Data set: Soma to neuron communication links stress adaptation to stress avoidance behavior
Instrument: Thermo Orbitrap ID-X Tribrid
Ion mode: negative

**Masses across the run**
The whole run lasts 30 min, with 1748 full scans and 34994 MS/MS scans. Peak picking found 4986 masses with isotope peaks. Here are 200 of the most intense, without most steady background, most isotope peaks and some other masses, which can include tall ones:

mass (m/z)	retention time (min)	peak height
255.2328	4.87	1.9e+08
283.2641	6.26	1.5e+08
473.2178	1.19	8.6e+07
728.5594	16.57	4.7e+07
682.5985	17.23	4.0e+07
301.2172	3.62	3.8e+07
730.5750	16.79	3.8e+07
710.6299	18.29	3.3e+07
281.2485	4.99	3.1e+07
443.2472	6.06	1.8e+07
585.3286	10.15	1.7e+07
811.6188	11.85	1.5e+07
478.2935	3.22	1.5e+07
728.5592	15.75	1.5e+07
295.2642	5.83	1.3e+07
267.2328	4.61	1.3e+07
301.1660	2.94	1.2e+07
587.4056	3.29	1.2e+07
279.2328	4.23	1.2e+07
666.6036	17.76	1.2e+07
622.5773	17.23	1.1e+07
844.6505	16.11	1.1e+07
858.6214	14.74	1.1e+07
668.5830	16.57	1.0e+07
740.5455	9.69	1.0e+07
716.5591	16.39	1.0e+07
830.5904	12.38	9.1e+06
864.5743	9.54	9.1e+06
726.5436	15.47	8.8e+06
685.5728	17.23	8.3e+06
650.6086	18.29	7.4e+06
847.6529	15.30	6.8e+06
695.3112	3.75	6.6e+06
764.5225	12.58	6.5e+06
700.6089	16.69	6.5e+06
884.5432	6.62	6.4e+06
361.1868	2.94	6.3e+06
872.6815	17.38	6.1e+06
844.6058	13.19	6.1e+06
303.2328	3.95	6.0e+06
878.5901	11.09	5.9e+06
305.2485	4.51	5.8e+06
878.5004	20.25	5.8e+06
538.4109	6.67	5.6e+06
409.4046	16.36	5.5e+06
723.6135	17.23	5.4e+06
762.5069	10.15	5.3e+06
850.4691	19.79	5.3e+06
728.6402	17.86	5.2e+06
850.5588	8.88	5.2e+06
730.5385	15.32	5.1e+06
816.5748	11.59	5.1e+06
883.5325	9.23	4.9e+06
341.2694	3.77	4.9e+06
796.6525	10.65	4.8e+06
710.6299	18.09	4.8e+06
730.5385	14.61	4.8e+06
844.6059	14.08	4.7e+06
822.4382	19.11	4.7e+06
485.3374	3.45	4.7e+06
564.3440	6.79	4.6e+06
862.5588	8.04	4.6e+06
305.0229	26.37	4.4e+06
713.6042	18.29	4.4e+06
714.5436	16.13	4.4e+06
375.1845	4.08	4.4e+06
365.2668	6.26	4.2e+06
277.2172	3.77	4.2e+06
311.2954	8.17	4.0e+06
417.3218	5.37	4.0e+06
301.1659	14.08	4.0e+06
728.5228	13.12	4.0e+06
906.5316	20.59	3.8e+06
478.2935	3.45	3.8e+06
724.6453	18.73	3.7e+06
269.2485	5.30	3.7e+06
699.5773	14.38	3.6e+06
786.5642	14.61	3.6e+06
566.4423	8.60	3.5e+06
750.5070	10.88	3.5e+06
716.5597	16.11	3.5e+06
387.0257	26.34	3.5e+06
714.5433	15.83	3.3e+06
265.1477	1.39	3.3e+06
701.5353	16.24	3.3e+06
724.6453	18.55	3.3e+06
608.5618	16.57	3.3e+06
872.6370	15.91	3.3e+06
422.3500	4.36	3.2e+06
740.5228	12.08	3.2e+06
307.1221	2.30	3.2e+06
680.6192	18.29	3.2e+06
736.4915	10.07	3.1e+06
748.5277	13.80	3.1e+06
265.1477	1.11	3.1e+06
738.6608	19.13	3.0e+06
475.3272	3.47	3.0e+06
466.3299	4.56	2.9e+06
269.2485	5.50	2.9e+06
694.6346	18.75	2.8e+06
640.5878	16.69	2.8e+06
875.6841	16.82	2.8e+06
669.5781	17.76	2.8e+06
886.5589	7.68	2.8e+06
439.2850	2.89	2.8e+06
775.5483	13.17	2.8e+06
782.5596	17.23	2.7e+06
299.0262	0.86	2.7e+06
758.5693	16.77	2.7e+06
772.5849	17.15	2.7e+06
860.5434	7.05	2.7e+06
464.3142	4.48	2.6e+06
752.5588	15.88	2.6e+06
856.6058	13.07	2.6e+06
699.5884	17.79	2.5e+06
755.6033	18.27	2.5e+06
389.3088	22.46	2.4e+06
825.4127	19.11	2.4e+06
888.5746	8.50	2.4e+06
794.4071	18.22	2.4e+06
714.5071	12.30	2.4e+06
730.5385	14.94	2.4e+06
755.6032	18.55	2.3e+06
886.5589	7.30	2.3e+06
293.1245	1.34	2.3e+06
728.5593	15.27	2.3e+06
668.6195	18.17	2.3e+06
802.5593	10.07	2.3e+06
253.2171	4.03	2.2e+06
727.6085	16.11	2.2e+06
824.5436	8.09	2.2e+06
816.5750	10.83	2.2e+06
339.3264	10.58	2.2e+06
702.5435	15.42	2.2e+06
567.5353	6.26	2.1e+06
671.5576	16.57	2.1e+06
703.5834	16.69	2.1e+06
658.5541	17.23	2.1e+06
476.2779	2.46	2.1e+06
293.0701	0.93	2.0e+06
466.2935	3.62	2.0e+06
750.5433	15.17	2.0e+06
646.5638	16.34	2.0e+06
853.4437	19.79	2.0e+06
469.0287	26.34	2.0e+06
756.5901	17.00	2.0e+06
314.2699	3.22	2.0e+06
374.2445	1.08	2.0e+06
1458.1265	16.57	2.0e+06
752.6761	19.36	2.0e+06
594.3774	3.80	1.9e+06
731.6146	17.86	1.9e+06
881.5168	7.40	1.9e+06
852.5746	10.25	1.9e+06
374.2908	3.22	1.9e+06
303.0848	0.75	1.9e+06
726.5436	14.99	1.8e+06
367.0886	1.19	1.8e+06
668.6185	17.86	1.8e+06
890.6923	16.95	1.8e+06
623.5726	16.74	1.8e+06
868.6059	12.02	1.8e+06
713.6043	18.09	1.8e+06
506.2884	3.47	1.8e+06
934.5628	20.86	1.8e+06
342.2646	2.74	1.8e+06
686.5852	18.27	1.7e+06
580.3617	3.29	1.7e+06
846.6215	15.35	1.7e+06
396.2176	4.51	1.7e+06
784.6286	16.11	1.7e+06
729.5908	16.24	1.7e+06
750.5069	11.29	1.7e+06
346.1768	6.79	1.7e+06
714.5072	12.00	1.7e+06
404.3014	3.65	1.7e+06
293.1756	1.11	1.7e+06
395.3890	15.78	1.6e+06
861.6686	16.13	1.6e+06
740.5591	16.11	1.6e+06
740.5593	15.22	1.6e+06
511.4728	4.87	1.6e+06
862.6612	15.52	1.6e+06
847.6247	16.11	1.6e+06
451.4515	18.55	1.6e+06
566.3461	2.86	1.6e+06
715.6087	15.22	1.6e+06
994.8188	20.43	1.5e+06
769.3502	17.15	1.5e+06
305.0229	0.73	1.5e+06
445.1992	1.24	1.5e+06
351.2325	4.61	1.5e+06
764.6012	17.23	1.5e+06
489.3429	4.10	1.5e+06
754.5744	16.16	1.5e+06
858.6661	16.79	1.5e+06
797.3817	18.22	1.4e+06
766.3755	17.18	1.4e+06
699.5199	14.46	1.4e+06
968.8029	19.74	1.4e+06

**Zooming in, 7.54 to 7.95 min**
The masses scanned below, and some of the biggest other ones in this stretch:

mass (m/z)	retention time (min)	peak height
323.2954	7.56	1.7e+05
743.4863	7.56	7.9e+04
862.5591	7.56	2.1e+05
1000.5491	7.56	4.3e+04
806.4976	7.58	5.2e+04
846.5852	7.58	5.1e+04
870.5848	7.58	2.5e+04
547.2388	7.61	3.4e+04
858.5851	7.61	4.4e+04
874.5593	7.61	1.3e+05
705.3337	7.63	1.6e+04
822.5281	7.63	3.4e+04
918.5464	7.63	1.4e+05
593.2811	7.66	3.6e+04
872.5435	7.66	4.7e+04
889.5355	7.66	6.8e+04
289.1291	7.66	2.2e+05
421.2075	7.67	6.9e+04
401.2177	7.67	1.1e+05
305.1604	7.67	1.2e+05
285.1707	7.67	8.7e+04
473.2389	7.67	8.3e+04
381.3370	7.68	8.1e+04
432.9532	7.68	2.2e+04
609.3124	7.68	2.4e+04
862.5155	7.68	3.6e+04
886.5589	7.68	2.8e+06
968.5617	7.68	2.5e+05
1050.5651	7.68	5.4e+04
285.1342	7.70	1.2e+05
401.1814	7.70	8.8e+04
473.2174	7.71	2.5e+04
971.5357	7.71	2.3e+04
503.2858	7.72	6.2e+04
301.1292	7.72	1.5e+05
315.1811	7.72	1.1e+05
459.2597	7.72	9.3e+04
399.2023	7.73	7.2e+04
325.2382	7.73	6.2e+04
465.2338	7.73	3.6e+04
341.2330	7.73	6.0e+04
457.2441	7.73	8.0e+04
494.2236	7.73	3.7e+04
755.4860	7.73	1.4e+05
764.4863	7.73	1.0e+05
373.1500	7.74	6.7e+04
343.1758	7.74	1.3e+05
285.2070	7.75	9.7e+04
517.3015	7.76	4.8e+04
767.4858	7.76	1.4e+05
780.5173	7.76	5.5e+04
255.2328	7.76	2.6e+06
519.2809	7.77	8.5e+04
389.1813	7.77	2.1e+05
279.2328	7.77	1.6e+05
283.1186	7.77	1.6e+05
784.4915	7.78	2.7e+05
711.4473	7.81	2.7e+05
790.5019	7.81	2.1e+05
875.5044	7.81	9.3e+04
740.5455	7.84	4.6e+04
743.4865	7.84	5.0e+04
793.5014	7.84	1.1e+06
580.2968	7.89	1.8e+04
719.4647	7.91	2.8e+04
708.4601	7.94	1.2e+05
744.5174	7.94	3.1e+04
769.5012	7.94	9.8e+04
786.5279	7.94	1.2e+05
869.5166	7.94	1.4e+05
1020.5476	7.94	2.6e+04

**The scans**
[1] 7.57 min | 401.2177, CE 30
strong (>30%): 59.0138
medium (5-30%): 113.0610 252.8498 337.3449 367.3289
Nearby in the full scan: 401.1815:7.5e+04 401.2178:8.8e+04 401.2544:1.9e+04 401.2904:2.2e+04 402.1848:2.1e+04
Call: The ion is C20H33O8-.
Fragment ions: 59.0138 = C2H3O2- | 113.0610 = C6H9O2-

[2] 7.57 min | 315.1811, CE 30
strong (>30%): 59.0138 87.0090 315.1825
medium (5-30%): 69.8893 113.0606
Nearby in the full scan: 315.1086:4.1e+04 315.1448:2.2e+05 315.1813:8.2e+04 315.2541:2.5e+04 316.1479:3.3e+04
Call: The ion is C16H27O6-.
Fragment ions: 59.0138 = C2H3O2- | 87.0090 = C3H3O3- | 113.0606 = C6H9O2- | 315.1825 = precursor

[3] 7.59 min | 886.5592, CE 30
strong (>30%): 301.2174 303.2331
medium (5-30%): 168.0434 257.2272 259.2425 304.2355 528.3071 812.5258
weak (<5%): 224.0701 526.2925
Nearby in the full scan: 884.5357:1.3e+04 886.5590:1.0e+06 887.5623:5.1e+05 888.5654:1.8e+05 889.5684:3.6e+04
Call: Level 3: PC 20:4_20:5 | C48H78NO8P | [M+CH3COO]-. Chain lengths come from the fragments; sn-positions and double-bond positions are open.
Fragment ions: 168.0434 = C4H11NO4P- | 224.0701 = C7H15NO5P- | 257.2272 = C19H29- | 259.2425 = C19H31- | 301.2174 = C20H29O2- | 303.2331 = C20H31O2- | 526.2925 = C27H45NO7P- | 812.5258 = C47H75NO8P- loss of C3H6O2

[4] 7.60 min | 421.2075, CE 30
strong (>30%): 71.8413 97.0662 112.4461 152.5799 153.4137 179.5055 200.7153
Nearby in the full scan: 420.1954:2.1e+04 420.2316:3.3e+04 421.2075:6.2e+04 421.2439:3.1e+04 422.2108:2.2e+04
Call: Ion formula probably C19H33O10-. A better scan would help confirm this. Some main peaks are unassigned, so the spectrum may be mixed.

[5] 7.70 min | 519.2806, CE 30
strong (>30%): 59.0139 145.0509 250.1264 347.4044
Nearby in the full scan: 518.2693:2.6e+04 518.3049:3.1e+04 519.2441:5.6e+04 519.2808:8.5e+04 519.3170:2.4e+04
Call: Ion formula probably C25H43O11-. Another ion of the same compound would help confirm this.
Fragment ions: 59.0139 = C2H3O2- | 145.0509 = C6H9O4-

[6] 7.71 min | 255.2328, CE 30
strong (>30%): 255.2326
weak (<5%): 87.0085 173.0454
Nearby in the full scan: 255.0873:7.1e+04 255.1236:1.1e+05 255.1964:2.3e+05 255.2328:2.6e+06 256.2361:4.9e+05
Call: Ion formula probably C16H31O2-. A better scan would help confirm this.

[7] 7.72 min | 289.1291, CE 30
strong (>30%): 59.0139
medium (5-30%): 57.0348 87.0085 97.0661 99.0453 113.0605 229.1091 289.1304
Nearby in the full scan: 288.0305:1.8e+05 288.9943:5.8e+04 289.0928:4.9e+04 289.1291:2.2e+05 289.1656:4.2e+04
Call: Ion formula probably C13H21O7-. The spectrum may be mixed.
Fragment ions: 57.0348 = C3H5O- | 59.0139 = C2H3O2- | 87.0085 = C3H3O3- | 97.0661 = C6H9O- | 99.0453 = C5H7O2- | 113.0605 = C6H9O2- | 229.1091 = C11H17O5- loss of C2H4O2 | 289.1304 = precursor

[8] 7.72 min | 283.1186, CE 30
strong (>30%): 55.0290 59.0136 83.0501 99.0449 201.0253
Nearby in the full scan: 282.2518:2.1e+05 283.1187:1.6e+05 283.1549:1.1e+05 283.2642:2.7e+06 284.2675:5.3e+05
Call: Ion formula probably C14H19O6-. The spectrum may be mixed.
Fragment ions: 59.0136 = C2H3O2- | 83.0501 = C5H7O- | 99.0449 = C5H7O2-

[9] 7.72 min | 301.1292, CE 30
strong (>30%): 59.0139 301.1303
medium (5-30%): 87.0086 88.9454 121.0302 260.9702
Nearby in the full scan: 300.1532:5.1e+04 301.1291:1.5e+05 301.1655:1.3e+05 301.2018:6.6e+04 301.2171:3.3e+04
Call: Ion formula probably C14H21O7-. The spectrum may be mixed.
Fragment ions: 59.0139 = C2H3O2- | 87.0086 = C3H3O3- | 121.0302 = C7H5O2- | 301.1303 = precursor

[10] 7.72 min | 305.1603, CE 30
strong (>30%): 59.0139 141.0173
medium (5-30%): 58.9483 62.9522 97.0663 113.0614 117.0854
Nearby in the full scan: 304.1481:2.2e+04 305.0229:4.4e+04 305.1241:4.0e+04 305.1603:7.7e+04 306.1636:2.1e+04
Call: Ion formula probably C14H25O7-. A better scan would help confirm this. The spectrum may be mixed.
Fragment ions: 59.0139 = C2H3O2- | 97.0663 = C6H9O- | 113.0614 = C6H9O2-

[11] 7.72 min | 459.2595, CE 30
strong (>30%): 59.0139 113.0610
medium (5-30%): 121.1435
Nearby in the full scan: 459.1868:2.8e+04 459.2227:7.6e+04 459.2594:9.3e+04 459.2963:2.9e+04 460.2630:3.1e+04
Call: Ion formula probably C23H39O9-. The spectrum may be mixed.
Fragment ions: 59.0139 = C2H3O2- | 113.0610 = C6H9O2-

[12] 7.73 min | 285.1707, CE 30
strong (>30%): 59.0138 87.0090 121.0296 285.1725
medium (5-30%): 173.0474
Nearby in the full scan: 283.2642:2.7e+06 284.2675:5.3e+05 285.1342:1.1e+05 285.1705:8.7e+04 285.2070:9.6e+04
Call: Ion formula probably C15H25O5-. The spectrum may be mixed.
Fragment ions: 59.0138 = C2H3O2- | 87.0090 = C3H3O3- | 121.0296 = C7H5O2- | 285.1725 = precursor

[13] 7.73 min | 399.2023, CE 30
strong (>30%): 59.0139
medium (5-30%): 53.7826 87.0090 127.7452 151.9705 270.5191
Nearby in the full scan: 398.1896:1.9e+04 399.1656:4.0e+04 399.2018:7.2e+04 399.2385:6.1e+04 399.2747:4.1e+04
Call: The ion is C20H31O8-. The spectrum may be mixed.
Fragment ions: 59.0139 = C2H3O2- | 87.0090 = C3H3O3-

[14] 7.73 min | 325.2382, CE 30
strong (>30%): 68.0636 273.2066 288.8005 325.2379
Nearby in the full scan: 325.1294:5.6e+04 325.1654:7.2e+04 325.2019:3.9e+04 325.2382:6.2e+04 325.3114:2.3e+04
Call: Ion formula probably C19H33O4-. A better scan would help confirm this. The spectrum may be mixed.
Fragment ions: 273.2066 = C15H29O4- loss of C4H4 | 325.2379 = precursor

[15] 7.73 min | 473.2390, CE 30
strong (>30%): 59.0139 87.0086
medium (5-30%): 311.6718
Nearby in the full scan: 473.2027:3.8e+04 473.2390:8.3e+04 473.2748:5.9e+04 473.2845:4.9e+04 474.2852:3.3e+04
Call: Ion formula probably C23H37O10-. Another ion of the same compound would help confirm this. The spectrum may be mixed.
Fragment ions: 59.0139 = C2H3O2- | 87.0086 = C3H3O3-

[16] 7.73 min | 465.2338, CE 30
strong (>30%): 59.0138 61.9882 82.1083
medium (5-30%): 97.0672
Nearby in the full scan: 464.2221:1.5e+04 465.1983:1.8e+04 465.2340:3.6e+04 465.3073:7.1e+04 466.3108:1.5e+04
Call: Ion formula probably C21H37O11-. Another ion of the same compound would help confirm this. The spectrum may be mixed.

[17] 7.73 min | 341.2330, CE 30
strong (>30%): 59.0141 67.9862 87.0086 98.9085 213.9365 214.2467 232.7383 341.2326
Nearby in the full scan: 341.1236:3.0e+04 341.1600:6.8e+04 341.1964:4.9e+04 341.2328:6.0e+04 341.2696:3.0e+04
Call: Ion formula probably C19H33O5-. The spectrum may be mixed.

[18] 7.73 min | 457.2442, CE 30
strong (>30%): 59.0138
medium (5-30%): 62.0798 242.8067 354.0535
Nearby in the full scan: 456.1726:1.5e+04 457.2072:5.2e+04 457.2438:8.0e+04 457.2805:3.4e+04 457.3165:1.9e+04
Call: Ion formula probably C23H37O9-. A better scan would help confirm this. The spectrum may be mixed.
Fragment ions: 59.0138 = C2H3O2-

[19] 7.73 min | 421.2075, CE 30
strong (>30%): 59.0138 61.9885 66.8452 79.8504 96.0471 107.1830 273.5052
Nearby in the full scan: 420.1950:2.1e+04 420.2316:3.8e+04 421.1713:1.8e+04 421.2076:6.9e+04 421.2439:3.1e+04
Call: Ion formula probably C19H33O10-. Some main peaks are unassigned, so the spectrum may be mixed.

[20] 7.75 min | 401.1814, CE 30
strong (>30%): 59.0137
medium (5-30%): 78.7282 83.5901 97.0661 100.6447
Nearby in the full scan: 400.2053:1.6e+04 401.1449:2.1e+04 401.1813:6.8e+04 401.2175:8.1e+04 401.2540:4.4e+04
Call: The ion is C19H29O9-. The spectrum may be mixed.
Fragment ions: 59.0137 = C2H3O2- | 97.0661 = C6H9O-

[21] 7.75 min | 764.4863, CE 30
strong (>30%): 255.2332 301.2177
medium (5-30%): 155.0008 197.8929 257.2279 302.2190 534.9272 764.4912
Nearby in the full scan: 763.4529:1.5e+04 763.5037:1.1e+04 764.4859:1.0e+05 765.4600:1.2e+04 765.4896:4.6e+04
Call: Ion formula probably C42H71NO9P-.
Fragment ions: 255.2332 = C16H31O2- | 257.2279 = C19H29- | 301.2177 = C20H29O2- | 764.4912 = precursor

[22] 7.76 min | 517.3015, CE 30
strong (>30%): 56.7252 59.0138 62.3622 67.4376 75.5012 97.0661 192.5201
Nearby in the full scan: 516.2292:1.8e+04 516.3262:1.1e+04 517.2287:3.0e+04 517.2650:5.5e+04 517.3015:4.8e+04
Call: Ion formula probably C26H45O10-. Another ion of the same compound would help confirm this. Some main peaks are unassigned, so the spectrum may be mixed. The spectrum may be mixed.

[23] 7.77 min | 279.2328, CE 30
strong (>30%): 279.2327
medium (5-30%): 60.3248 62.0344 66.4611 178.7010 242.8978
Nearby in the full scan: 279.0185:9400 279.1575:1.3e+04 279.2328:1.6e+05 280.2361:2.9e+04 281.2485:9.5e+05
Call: Ion formula probably C18H31O2-. Another ion of the same compound would help confirm this.

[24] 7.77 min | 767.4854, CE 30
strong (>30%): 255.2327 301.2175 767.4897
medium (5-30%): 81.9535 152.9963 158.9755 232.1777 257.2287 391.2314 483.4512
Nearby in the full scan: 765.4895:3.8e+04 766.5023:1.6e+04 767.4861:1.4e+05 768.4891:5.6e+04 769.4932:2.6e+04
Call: [M-H]- of PG 16:0_20:5, C42H73O10P (rule-based lipid annotation).
Fragment ions: 152.9963 = C3H6O5P- | 255.2327 = C16H31O2- | 301.2175 = C20H29O2- | 767.4897 = precursor

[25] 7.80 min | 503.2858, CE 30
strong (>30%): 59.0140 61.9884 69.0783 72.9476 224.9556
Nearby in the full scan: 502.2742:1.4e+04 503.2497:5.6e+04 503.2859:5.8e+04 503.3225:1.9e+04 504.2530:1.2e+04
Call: Ion formula probably C25H43O10-. Another ion of the same compound would help confirm this. Some main peaks are unassigned, so the spectrum may be mixed. The spectrum may be mixed.

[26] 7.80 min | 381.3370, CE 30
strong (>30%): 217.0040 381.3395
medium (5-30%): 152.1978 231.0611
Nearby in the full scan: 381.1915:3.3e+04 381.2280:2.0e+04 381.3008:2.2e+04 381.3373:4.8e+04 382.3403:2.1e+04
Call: Ion formula probably C24H45O3-. A better scan would help confirm this. The spectrum may be mixed.

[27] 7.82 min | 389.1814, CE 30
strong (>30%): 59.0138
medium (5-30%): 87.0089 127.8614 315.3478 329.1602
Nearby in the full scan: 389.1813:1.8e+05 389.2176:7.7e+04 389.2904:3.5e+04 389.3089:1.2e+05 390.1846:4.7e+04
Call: The ion is C18H29O9-.
Fragment ions: 59.0138 = C2H3O2- | 87.0089 = C3H3O3- | 329.1602 = C16H25O7- loss of C2H4O2

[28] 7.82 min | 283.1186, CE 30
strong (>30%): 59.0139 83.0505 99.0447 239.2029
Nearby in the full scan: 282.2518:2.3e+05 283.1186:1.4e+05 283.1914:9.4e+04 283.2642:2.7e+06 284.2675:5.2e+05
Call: The ion is C14H19O6-.
Fragment ions: 59.0139 = C2H3O2- | 83.0505 = C5H7O- | 99.0447 = C5H7O2-

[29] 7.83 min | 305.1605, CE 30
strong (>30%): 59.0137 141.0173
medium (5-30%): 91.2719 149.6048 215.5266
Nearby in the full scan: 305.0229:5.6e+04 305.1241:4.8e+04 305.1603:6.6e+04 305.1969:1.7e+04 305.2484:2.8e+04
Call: Ion formula probably C14H25O7-. A better scan would help confirm this. Some main peaks are unassigned, so the spectrum may be mixed. The spectrum may be mixed.

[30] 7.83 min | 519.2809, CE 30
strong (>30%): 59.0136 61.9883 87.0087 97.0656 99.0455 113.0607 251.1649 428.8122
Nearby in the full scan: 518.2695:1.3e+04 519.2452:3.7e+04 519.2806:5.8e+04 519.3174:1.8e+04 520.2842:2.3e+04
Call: Ion formula probably C25H43O11-. Another ion of the same compound would help confirm this. The spectrum may be mixed.
Fragment ions: 59.0136 = C2H3O2- | 87.0087 = C3H3O3- | 97.0656 = C6H9O- | 99.0455 = C5H7O2- | 113.0607 = C6H9O2- | 251.1649 = C15H23O3-

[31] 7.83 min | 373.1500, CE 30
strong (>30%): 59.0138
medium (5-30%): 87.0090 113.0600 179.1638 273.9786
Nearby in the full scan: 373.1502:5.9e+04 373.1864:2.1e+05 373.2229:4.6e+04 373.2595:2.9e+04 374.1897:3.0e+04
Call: Ion formula probably C17H25O9-. The spectrum may be mixed.
Fragment ions: 59.0138 = C2H3O2- | 87.0090 = C3H3O3- | 113.0600 = C6H9O2-

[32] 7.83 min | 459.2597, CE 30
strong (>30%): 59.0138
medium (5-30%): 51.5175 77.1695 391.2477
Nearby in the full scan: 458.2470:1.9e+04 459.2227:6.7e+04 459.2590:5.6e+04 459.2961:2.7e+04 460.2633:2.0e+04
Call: Ion formula probably C23H39O9-. A better scan would help confirm this. The spectrum may be mixed.
Fragment ions: 59.0138 = C2H3O2-

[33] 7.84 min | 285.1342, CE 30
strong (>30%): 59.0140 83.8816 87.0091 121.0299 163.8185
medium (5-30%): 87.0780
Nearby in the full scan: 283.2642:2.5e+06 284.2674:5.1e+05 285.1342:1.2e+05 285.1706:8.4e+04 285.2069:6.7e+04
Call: The ion is C14H21O6-.
Fragment ions: 59.0140 = C2H3O2- | 87.0091 = C3H3O3- | 121.0299 = C7H5O2-

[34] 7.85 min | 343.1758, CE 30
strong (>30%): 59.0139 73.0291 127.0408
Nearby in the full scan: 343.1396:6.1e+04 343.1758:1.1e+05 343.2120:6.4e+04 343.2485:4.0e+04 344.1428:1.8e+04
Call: The ion is C17H27O7-.
Fragment ions: 59.0139 = C2H3O2- | 73.0291 = C3H5O2- | 127.0408 = C6H7O3-

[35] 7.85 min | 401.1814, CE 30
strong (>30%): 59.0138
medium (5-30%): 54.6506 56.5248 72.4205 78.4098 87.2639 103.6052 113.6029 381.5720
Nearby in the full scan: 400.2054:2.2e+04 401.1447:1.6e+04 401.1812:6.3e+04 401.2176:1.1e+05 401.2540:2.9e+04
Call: Ion formula probably C19H29O9-. A better scan would help confirm this. Some main peaks are unassigned, so the spectrum may be mixed. The spectrum may be mixed.

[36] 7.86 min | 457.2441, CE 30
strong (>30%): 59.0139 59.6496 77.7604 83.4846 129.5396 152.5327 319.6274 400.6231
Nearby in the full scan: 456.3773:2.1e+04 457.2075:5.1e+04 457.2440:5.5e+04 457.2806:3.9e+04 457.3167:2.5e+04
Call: Ion formula probably C23H37O9-. Another ion of the same compound would help confirm this. Some main peaks are unassigned, so the spectrum may be mixed. The spectrum may be mixed.

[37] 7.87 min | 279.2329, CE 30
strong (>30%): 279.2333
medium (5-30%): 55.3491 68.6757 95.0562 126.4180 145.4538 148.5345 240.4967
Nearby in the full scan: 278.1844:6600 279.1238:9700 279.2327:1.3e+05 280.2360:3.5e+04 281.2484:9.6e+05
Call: The ion is C18H31O2-. Possibly formed in the source.

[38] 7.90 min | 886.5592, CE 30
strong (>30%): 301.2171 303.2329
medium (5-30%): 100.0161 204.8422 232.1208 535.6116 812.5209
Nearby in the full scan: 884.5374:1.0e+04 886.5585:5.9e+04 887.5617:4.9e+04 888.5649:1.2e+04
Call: The fragments point to phosphatidylcholine: PC 20:4_20:5, C48H78NO8P, [M+CH3COO]-.
Fragment ions: 301.2171 = C20H29O2- | 303.2329 = C20H31O2-

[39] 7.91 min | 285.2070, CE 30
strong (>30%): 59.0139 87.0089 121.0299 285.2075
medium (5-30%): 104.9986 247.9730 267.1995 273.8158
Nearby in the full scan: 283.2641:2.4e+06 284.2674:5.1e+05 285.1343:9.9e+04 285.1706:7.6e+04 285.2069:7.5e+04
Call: The ion is C16H29O4-.
Fragment ions: 59.0139 = C2H3O2- | 87.0089 = C3H3O3- | 121.0299 = C7H5O2- | 285.2075 = precursor

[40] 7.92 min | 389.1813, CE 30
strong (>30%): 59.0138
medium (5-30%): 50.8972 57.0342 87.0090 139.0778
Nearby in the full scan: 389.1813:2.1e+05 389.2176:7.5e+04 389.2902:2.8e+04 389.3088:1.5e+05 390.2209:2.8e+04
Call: The ion is C18H29O9-.
Fragment ions: 57.0342 = C3H5O- | 59.0138 = C2H3O2- | 87.0090 = C3H3O3-

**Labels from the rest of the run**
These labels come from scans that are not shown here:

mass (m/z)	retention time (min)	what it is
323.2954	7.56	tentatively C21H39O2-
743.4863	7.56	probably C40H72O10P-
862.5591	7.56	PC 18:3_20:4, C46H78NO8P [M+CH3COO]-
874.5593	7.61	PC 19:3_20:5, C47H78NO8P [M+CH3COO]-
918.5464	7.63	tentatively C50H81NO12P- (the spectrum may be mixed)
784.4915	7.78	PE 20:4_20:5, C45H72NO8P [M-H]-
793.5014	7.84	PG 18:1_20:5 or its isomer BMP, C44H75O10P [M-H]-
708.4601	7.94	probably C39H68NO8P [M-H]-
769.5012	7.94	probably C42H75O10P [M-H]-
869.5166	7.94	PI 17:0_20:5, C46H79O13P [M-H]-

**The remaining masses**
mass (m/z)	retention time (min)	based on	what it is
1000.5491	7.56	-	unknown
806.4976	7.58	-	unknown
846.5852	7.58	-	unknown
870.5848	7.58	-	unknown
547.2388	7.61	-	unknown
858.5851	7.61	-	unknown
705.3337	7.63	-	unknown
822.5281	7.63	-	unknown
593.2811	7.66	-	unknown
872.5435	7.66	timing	probably [M+HCOO]- of the molecule that gives 886.5589 (PC 20:4_20:5)
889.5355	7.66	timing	probably [M+NO3]- of the molecule that gives 886.5589 (PC 20:4_20:5)
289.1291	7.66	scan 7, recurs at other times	tentatively C13H21O7- (the spectrum may be mixed) (perhaps background, or a peak's tail)
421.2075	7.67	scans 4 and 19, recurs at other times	tentatively C19H33O10- (the spectrum may be mixed) (perhaps background, or a peak's tail)
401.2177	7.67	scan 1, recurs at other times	C20H33O8- (perhaps background, or a peak's tail)
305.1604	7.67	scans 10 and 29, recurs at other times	tentatively C14H25O7- (the spectrum may be mixed) (perhaps background, or a peak's tail)
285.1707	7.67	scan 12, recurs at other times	tentatively C15H25O5- (the spectrum may be mixed) (perhaps background, or a peak's tail)
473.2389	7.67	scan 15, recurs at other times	tentatively C23H37O10- (the spectrum may be mixed) (perhaps background, or a peak's tail)
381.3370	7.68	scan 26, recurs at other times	tentatively C24H45O3- (the spectrum may be mixed) (perhaps background, or a peak's tail)
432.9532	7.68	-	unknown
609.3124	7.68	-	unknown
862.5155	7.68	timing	probably [M+Cl]- of the molecule that gives 886.5589 (PC 20:4_20:5)
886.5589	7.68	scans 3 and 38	PC 20:4_20:5, C48H78NO8P [M+CH3COO]-
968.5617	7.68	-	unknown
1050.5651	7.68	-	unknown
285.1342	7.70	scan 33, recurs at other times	C14H21O6- (perhaps background, or a peak's tail)
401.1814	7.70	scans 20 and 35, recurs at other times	C19H29O9- (the spectrum may be mixed) (perhaps background, or a peak's tail)
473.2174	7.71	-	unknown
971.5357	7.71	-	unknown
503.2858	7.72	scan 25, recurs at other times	tentatively C25H43O10- (the spectrum may be mixed) (perhaps background, or a peak's tail)
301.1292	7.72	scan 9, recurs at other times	tentatively C14H21O7- (the spectrum may be mixed) (perhaps background, or a peak's tail)
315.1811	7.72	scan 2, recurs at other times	C16H27O6- (perhaps background, or a peak's tail)
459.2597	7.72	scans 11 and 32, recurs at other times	tentatively C23H39O9- (the spectrum may be mixed) (perhaps background, or a peak's tail)
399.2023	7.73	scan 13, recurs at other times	C20H31O8- (the spectrum may be mixed) (perhaps background, or a peak's tail)
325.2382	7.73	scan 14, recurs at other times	tentatively C19H33O4- (the spectrum may be mixed) (perhaps background, or a peak's tail)
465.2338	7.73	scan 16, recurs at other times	tentatively C21H37O11- (the spectrum may be mixed) (perhaps background, or a peak's tail)
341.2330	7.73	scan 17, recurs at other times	tentatively C19H33O5- (the spectrum may be mixed) (perhaps background, or a peak's tail)
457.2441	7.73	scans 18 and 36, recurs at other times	tentatively C23H37O9- (the spectrum may be mixed) (perhaps background, or a peak's tail)
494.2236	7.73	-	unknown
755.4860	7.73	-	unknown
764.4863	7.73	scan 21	tentatively C42H71NO9P-
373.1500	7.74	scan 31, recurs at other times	tentatively C17H25O9- (the spectrum may be mixed) (perhaps background, or a peak's tail)
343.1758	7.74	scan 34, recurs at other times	C17H27O7- (perhaps background, or a peak's tail)
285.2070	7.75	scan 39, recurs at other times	C16H29O4- (perhaps background, or a peak's tail)
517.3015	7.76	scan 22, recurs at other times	tentatively C26H45O10- (the spectrum may be mixed) (perhaps background, or a peak's tail)
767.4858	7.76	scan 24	PG 16:0_20:5 or its isomer BMP, C42H73O10P [M-H]-
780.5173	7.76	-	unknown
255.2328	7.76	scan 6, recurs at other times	tentatively C16H31O2- (perhaps background, or a peak's tail)
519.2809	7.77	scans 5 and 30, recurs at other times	tentatively C25H43O11- (perhaps background, or a peak's tail)
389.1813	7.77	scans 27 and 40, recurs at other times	C18H29O9- (perhaps background, or a peak's tail)
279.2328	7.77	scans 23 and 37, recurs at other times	tentatively C18H31O2- (perhaps background, or a peak's tail)
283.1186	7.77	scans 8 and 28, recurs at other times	tentatively C14H19O6- (the spectrum may be mixed) (perhaps background, or a peak's tail)
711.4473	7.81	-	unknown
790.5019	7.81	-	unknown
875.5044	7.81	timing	probably [M-H+CH3COONa]- of the molecule that gives 793.5014 (PG 18:1_20:5 or its isomer BMP)
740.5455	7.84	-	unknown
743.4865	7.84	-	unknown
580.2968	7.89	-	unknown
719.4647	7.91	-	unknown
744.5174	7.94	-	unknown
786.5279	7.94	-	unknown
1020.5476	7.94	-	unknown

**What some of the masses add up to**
- At 7.68 min, 4 masses probably come from one molecule, PC 20:4_20:5 (C48H78NO8P): 886.5589 [M+CH3COO]-, 872.5435 [M+HCOO]-, 862.5155 [M+Cl]- and 889.5355 [M+NO3]-.
- At 7.84 min, 2 masses probably come from one molecule, PG 18:1_20:5 or its isomer BMP (C44H75O10P): 793.5014 [M-H]- and 875.5044 [M-H+CH3COONa]-.